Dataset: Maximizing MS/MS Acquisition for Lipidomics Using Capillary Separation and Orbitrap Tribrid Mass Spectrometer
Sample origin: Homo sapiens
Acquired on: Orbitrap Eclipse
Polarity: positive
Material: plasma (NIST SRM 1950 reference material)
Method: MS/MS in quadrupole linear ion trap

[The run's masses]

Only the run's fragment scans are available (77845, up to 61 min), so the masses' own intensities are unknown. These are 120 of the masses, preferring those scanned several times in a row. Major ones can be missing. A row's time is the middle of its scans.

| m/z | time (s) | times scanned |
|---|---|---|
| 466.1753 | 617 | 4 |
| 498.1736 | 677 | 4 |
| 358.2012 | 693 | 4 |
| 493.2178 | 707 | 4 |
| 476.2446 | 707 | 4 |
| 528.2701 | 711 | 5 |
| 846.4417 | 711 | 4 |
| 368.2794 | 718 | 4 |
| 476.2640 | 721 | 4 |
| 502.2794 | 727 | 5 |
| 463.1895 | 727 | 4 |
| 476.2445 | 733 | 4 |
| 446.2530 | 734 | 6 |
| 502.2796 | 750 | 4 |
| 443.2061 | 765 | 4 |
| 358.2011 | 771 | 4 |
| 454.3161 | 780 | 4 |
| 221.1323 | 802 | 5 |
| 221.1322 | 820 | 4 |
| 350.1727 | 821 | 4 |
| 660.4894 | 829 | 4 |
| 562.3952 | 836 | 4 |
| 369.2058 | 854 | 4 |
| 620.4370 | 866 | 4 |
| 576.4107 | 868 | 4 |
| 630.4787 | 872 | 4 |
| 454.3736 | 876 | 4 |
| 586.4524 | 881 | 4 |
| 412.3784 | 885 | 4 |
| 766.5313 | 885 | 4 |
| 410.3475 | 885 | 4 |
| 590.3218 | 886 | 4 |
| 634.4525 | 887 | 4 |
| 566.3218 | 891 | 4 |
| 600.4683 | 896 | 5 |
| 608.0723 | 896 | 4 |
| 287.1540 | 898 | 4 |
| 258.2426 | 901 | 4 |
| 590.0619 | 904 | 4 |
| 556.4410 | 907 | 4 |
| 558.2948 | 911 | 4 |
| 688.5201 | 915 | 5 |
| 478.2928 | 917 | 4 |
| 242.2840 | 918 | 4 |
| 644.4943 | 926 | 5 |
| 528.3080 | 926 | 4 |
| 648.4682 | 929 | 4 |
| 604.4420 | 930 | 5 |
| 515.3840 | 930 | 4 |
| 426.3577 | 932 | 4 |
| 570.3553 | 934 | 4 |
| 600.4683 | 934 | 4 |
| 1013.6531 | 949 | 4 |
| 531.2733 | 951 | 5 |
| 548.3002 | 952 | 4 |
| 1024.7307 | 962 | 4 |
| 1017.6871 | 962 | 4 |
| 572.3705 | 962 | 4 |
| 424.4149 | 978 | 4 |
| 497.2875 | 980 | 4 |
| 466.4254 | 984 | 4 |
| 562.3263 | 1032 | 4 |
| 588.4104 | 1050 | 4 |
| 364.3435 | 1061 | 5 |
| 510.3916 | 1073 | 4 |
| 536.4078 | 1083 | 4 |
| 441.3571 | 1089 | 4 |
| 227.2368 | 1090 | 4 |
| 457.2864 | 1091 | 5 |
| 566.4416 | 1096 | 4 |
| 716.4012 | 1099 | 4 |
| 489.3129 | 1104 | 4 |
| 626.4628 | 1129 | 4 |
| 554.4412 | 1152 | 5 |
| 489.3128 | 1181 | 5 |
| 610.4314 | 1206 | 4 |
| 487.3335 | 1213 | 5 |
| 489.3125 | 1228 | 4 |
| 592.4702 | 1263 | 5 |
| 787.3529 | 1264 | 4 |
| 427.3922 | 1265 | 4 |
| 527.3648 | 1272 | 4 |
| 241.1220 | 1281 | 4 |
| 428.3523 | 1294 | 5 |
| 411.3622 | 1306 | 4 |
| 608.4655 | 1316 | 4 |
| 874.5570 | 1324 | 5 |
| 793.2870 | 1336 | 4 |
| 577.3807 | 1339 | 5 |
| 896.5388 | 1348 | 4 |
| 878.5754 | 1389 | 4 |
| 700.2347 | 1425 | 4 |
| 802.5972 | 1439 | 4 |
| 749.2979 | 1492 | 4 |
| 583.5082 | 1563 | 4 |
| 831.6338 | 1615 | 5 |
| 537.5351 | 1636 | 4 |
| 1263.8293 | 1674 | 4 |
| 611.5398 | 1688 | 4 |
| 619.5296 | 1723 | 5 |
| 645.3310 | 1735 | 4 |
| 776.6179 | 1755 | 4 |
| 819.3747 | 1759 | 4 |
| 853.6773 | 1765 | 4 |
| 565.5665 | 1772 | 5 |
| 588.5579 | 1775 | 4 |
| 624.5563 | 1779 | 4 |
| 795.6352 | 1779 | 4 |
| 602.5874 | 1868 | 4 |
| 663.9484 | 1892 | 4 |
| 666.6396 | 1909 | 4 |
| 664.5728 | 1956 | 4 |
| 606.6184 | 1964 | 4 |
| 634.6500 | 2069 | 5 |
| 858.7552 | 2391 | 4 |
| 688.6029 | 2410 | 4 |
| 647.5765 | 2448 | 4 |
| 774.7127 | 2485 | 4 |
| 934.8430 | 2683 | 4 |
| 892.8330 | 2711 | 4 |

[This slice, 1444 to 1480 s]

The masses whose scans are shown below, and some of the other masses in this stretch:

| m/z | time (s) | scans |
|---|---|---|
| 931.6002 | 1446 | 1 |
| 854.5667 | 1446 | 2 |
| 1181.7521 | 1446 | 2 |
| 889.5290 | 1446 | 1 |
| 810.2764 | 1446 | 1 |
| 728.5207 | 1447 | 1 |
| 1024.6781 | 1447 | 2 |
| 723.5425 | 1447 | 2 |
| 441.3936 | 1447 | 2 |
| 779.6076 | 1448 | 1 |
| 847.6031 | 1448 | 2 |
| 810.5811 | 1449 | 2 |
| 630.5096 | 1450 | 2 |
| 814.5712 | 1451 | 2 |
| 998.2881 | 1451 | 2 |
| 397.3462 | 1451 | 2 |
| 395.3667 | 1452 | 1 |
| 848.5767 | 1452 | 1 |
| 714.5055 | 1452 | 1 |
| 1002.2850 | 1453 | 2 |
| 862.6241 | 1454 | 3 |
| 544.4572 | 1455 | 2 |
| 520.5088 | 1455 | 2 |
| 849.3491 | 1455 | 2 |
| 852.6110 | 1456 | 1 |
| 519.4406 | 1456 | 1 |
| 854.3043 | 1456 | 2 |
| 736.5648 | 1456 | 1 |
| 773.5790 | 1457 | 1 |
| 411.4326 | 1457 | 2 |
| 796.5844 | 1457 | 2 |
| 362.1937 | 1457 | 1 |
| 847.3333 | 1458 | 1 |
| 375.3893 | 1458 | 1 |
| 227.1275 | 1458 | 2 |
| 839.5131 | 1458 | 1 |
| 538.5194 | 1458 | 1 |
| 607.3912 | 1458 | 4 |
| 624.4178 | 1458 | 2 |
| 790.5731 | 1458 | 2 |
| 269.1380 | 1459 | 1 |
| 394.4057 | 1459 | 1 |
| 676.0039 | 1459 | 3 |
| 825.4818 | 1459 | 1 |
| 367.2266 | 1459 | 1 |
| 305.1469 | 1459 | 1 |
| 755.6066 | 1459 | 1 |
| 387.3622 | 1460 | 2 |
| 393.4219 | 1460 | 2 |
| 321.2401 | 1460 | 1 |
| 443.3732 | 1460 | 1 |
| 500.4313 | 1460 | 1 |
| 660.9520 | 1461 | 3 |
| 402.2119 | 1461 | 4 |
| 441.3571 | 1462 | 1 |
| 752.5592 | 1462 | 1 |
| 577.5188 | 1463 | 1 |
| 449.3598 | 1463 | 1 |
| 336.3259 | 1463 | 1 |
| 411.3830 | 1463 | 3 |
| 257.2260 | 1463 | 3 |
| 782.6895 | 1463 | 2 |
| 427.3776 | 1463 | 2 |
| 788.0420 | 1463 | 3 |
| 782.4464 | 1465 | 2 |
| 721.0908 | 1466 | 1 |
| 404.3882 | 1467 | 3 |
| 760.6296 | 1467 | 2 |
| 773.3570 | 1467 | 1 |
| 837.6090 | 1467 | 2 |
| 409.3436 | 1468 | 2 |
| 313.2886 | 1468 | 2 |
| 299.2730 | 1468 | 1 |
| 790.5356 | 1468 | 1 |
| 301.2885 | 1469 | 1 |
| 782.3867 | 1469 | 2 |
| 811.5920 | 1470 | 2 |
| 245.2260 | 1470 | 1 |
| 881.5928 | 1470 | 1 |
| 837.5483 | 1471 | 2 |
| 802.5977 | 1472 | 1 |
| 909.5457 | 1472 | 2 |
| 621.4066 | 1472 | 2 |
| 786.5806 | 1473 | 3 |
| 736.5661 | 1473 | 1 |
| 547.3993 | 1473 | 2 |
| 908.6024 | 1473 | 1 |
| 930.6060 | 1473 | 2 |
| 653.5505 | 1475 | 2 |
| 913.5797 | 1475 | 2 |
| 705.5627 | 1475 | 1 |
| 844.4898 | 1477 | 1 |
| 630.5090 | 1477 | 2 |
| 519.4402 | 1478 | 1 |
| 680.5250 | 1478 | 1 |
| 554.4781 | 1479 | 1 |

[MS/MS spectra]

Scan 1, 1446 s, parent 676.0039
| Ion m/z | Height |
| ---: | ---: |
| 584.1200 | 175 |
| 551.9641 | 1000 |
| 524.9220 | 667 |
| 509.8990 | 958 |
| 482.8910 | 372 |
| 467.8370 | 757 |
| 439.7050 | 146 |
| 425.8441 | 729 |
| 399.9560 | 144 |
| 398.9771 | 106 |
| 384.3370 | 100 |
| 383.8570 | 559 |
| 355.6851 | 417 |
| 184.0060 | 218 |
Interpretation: Reads as inorganic or metal-containing ion. Estimated probability 0.65.

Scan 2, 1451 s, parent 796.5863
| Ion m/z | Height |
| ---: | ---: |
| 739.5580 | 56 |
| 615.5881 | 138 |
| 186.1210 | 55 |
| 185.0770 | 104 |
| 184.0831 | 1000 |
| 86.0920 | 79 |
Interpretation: Ion formula probably C45H83NO8P+.

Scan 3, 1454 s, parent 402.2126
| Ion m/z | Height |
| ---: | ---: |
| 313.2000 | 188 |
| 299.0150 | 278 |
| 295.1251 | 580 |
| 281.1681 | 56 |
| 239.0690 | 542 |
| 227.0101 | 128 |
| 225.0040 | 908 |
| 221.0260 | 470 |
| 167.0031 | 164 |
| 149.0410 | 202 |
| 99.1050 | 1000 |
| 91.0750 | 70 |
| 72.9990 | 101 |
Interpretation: Reads as siloxane background ion. A better scan would help confirm this. Estimated probability 0.93.

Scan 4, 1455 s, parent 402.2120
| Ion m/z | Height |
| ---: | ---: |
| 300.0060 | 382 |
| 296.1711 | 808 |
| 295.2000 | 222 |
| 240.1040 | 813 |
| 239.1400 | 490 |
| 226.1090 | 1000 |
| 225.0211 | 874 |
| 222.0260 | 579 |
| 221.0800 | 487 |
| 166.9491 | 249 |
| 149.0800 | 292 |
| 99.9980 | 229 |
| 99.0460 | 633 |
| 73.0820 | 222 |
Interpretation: Reads as siloxane background ion. A better scan would help confirm this. Estimated probability 0.93.

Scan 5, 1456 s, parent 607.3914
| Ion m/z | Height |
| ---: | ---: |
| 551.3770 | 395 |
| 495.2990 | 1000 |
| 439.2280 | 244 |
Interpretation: Ion C38H56O4P+, likely [M+H]+ of C38H55O4P; structure open. A better scan would help confirm this. Estimated probability 0.82.
Candidates for C38H55O4P [M+H]+, with the chance of each:
- CC(C)(C)c1ccc(OP(=O)(Oc2ccc(C(C)(C)C)cc2C(C)(C)C)Oc2ccc(C(C)(C)C)cc2C(C)(C)C)cc1 (in silico): 0.13
- (2-tert-butylphenyl) bis(2,4-ditert-butylphenyl) phosphate, CC(C)(C)c1ccc(OP(=O)(Oc2ccccc2C(C)(C)C)Oc2ccc(C(C)(C)C)cc2C(C)(C)C)c(C(C)(C)C)c1: 0.03
- something else: 0.84

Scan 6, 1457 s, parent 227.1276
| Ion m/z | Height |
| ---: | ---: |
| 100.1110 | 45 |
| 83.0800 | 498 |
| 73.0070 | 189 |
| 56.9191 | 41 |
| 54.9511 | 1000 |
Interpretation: Composition C12H19O4+; not identified further. A better scan would help confirm this. Some main peaks are unassigned, so the spectrum may be mixed.

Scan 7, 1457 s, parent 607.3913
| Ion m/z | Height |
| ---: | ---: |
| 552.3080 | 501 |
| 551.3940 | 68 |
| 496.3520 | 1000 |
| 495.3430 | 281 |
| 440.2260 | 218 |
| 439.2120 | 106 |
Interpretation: Ion formula probably C38H56O4P+. A better scan would help confirm this.

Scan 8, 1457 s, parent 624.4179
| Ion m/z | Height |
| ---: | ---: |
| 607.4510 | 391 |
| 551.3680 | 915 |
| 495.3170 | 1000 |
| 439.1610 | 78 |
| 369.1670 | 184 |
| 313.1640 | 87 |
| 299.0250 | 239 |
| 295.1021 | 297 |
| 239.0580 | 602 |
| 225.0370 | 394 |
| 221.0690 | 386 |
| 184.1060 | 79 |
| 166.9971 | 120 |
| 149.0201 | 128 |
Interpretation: Ion formula probably C38H59NO4P+. This ion alone may not settle the call.

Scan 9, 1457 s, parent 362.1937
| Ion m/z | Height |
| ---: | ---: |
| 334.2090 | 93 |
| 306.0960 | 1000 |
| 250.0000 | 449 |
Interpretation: Ion formula probably C18H29NNaO5+. This ion alone may not settle the call. Some main peaks are unassigned, so the spectrum may be mixed.

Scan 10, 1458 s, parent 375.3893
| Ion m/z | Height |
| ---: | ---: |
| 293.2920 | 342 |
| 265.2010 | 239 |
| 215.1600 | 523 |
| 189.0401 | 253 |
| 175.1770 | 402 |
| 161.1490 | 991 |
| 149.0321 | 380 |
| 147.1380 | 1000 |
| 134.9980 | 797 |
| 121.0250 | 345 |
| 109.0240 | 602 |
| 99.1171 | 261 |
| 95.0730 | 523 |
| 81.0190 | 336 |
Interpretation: Not annotated.

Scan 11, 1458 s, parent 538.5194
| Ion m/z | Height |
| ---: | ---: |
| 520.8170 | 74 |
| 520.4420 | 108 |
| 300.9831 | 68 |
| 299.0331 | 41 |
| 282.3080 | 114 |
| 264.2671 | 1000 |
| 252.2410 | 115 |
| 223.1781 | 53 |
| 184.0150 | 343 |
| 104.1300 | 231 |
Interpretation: Likely the lipid Cer 34:1;O2 (C34H67NO3, [M+H]+). Estimated probability 0.87.

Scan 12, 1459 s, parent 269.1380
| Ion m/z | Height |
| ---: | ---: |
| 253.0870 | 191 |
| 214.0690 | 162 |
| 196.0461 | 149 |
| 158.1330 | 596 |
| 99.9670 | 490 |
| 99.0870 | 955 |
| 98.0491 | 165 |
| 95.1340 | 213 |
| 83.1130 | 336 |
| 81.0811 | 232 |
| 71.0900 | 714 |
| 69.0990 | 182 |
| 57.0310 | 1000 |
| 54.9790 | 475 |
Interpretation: No confident match or formula.

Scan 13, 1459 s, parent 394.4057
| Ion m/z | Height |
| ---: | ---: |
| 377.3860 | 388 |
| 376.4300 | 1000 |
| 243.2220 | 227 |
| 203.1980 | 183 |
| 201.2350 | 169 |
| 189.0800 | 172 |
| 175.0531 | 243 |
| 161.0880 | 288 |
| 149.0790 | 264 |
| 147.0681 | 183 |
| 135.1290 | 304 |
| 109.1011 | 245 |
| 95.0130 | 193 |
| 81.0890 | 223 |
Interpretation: No annotation.

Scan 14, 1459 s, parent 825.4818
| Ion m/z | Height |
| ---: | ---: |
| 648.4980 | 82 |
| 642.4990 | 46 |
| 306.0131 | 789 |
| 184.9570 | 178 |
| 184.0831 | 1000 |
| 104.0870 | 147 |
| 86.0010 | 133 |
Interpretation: Ion formula probably C44H76KNaO8P+. This ion alone may not settle the call.

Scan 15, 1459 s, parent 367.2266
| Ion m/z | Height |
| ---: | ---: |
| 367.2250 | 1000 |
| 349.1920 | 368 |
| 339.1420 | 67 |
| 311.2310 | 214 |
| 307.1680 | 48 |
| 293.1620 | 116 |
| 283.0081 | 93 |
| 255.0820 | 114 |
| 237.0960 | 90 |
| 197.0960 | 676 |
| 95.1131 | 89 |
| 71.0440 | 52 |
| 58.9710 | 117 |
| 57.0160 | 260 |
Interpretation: Ion formula probably C24H31O3+.

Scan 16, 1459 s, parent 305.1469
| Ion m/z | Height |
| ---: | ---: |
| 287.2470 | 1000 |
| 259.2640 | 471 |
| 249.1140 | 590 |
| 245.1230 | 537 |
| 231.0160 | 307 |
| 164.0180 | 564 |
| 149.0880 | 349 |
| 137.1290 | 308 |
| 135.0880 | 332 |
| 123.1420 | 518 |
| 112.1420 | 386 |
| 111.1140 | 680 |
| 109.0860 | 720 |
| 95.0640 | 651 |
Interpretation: Ion formula probably C14H22N2NaO4+. This ion alone may not settle the call.

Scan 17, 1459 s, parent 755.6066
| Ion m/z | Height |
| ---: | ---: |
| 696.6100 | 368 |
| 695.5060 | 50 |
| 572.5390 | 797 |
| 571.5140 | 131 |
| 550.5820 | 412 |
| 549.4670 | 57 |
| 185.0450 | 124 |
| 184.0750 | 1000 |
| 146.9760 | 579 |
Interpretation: Assigned ions: 572.5390 C38H70NO2+, 184.0750 C12H10NO+. Ion C43H84N2O6P+, likely [M+H]+ of C43H83N2O6P; structure open. Estimated probability 0.80.

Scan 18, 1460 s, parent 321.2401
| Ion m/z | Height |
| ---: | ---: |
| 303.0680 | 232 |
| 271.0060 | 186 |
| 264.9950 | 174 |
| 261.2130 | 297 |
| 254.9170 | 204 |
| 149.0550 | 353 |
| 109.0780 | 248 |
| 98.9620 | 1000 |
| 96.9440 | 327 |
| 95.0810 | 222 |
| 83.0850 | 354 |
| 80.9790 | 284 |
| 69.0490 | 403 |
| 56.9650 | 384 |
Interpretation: Unassigned.

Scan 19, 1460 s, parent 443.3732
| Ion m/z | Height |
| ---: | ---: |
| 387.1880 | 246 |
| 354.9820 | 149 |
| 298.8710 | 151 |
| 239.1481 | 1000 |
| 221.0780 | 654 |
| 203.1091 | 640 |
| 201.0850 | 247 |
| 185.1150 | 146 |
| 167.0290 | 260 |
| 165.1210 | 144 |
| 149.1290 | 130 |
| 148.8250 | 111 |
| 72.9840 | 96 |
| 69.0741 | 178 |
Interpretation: No annotation.

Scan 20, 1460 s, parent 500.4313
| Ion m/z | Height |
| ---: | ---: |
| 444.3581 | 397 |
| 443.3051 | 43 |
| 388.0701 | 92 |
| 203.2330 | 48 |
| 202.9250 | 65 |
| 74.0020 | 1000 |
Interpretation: Ion formula probably C29H58NO5+. Estimated probability 0.57.

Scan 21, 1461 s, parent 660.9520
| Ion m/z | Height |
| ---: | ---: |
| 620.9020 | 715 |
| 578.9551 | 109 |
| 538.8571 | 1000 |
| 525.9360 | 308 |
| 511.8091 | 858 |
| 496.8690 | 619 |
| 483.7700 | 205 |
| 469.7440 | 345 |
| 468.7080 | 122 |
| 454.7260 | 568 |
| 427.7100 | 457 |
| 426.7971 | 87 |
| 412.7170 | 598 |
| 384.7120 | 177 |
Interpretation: Reads as inorganic or metal-containing ion. Estimated probability 0.65.

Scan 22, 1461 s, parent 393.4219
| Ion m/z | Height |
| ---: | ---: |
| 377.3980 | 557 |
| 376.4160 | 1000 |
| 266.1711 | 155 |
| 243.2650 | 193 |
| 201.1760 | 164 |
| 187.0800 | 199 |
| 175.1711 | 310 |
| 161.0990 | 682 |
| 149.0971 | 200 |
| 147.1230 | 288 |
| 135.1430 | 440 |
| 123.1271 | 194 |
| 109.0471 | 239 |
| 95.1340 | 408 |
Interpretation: Not annotated.

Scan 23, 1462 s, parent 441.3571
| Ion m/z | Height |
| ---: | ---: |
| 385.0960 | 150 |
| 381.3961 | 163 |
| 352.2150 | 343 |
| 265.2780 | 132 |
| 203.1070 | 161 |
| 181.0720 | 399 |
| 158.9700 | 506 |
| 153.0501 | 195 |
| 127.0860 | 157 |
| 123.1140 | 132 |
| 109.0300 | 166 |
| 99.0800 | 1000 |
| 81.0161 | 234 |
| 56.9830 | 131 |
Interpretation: No annotation.

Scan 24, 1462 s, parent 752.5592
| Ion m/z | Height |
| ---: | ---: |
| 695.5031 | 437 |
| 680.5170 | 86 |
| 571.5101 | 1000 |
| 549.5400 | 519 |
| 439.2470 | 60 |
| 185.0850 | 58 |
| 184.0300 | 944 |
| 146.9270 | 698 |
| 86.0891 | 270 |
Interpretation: Ion formula probably C43H79NO7P+.

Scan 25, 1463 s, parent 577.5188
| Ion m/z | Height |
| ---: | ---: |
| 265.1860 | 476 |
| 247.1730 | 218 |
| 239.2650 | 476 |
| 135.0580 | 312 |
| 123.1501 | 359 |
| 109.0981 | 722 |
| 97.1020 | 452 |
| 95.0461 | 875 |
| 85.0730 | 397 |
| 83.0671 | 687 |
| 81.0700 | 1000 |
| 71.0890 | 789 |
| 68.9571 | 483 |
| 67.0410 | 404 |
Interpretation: Composition C37H69O4+; not identified further. A better scan would help confirm this.

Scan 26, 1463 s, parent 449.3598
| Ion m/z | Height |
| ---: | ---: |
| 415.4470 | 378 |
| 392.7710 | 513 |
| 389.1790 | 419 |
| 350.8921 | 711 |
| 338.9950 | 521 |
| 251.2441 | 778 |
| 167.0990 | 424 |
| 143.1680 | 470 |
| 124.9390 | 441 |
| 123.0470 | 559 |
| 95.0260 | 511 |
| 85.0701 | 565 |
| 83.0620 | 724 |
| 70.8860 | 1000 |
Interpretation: Composition C26H50NaO4+; not identified further. This ion alone may not settle the call. Some main peaks are unassigned, so the spectrum may be mixed.

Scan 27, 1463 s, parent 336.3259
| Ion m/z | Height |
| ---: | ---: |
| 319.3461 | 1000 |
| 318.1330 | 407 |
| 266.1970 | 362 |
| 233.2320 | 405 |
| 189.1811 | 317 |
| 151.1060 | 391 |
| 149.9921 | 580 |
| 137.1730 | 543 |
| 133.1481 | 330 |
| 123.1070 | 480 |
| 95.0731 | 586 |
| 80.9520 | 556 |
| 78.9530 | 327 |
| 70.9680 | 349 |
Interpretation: Unknown.

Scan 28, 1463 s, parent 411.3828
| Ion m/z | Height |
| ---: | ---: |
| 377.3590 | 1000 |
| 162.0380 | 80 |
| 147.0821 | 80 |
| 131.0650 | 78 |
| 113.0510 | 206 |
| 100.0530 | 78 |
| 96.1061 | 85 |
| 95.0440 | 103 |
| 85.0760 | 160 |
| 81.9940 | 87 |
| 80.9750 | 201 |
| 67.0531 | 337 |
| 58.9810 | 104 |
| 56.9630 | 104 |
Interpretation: No annotation.

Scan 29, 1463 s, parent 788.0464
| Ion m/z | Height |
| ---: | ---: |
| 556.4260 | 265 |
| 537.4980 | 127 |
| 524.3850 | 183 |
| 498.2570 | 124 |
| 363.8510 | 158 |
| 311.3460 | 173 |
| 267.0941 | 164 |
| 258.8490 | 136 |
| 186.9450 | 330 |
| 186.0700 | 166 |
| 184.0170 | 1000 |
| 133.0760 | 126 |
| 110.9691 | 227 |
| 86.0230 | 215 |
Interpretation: No confident match or formula.

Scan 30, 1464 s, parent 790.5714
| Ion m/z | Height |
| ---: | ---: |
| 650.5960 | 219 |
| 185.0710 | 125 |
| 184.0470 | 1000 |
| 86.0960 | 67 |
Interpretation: Ion formula probably C44H82NNaO7P+. This ion alone may not settle the call.

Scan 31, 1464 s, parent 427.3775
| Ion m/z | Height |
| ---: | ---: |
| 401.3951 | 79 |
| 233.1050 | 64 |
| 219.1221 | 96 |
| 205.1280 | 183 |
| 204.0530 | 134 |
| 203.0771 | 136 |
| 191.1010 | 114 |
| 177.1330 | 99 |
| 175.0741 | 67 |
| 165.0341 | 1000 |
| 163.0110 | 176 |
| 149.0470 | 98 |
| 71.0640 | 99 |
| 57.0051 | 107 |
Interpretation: Ion formula probably C26H51O4+. A better scan would help confirm this.

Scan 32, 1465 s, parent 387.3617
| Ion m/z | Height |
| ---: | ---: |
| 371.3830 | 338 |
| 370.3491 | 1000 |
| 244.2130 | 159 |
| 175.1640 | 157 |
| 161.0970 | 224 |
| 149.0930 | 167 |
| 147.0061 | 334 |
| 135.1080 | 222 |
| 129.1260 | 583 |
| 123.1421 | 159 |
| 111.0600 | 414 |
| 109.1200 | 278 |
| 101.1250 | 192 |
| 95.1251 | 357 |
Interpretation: Composition C27H47O+; not identified further. A better scan would help confirm this. Some main peaks are unassigned, so the spectrum may be mixed.

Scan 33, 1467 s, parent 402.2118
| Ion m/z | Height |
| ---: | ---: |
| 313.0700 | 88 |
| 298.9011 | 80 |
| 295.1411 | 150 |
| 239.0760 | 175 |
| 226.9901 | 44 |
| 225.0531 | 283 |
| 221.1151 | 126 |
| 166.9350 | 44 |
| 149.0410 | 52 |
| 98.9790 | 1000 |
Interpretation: Reads as siloxane background ion. A better scan would help confirm this. Estimated probability 0.93.

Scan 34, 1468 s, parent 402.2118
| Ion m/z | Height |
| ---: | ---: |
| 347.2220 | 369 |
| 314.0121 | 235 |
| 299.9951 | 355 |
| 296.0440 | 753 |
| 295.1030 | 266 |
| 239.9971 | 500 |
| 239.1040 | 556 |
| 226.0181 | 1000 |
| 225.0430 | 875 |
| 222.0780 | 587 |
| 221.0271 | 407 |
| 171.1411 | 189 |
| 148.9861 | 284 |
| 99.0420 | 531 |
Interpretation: Reads as siloxane background ion. A better scan would help confirm this. Estimated probability 0.93.

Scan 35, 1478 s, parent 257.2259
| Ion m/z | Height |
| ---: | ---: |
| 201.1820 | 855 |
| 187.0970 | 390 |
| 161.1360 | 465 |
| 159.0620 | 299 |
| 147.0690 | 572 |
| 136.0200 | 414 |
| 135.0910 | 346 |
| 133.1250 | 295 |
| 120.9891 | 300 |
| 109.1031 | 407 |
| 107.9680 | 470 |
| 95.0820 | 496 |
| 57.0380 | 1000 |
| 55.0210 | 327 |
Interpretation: No confident match or formula.

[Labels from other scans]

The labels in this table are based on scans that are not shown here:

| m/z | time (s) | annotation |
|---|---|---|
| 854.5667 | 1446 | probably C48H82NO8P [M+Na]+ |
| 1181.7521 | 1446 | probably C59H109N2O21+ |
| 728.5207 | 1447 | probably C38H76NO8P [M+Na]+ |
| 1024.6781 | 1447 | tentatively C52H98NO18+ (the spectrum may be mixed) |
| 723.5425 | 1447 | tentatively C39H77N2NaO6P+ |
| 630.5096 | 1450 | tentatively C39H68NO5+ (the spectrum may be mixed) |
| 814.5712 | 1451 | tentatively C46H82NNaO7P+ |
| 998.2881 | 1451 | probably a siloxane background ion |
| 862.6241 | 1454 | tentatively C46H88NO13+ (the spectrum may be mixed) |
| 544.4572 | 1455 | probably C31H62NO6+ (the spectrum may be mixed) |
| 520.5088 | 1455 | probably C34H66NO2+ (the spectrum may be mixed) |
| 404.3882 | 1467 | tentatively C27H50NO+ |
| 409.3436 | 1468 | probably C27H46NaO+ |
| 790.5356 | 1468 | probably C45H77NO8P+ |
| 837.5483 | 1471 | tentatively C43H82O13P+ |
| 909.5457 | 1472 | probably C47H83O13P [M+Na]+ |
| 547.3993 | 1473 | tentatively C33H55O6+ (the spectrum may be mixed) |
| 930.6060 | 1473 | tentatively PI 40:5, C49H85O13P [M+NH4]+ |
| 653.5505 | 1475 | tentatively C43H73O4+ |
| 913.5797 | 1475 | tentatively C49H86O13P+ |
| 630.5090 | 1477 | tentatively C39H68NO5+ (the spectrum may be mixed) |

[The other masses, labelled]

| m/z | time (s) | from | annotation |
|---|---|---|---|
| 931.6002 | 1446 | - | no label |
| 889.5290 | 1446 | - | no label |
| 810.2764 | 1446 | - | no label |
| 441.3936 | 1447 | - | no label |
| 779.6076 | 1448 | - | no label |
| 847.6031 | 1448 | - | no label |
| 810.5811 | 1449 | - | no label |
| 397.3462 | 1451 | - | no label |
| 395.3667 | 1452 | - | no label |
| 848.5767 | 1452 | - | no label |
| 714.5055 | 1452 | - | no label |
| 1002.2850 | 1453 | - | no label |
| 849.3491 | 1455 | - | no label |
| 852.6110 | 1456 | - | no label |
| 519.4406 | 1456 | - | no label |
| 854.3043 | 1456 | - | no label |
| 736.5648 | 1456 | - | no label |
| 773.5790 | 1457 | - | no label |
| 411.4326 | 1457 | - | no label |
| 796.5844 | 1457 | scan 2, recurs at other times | tentatively C45H83NO8P+ (perhaps background, or a peak's tail) |
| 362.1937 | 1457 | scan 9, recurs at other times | tentatively C18H29NNaO5+ (the spectrum may be mixed) (perhaps background, or a peak's tail) |
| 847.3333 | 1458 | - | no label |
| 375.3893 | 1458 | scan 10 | no label |
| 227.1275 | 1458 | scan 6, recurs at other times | probably C12H19O4+ (the spectrum may be mixed) (perhaps background, or a peak's tail) |
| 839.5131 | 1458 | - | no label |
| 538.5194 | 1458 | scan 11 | likely Cer 34:1;O2, C34H67NO3 [M+H]+ |
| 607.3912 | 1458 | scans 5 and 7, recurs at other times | probably C38H55O4P [M+H]+ (perhaps background, or a peak's tail) |
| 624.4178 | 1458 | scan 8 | tentatively C38H59NO4P+ |
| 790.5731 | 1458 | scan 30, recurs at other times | tentatively C44H82NNaO7P+ (perhaps background, or a peak's tail) |
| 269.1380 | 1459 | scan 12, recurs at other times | no label (perhaps background, or a peak's tail) |
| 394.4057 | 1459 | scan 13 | no label |
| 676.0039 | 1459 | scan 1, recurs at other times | probably an inorganic or metal-containing ion (perhaps background, or a peak's tail) |
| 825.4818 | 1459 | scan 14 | tentatively C44H76KNaO8P+ |
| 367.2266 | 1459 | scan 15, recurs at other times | tentatively C24H31O3+ (perhaps background, or a peak's tail) |
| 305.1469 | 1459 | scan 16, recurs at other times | tentatively C14H22N2NaO4+ (perhaps background, or a peak's tail) |
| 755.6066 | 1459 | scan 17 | probably C43H83N2O6P [M+H]+ |
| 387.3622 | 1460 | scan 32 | probably C27H47O+ (the spectrum may be mixed) |
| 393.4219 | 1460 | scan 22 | no label |
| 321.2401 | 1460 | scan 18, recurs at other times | no label (perhaps background, or a peak's tail) |
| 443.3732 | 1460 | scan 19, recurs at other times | no label (perhaps background, or a peak's tail) |
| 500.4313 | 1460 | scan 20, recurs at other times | tentatively C29H58NO5+ (perhaps background, or a peak's tail) |
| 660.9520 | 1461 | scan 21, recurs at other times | probably an inorganic or metal-containing ion (perhaps background, or a peak's tail) |
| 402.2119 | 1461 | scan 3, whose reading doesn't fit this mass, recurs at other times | no label (perhaps background, or a peak's tail) |
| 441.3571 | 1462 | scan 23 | no label |
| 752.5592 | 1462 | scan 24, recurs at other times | tentatively C43H79NO7P+ (perhaps background, or a peak's tail) |
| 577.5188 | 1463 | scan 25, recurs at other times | probably C37H69O4+ (perhaps background, or a peak's tail) |
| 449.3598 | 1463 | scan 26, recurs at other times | probably C26H50NaO4+ (the spectrum may be mixed) (perhaps background, or a peak's tail) |
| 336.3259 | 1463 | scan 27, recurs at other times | no label (perhaps background, or a peak's tail) |
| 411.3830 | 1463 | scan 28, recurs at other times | no label (perhaps background, or a peak's tail) |
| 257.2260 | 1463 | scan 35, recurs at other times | no label (perhaps background, or a peak's tail) |
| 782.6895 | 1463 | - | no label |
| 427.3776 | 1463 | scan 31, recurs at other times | tentatively C26H51O4+ (perhaps background, or a peak's tail) |
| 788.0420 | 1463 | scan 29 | no label |
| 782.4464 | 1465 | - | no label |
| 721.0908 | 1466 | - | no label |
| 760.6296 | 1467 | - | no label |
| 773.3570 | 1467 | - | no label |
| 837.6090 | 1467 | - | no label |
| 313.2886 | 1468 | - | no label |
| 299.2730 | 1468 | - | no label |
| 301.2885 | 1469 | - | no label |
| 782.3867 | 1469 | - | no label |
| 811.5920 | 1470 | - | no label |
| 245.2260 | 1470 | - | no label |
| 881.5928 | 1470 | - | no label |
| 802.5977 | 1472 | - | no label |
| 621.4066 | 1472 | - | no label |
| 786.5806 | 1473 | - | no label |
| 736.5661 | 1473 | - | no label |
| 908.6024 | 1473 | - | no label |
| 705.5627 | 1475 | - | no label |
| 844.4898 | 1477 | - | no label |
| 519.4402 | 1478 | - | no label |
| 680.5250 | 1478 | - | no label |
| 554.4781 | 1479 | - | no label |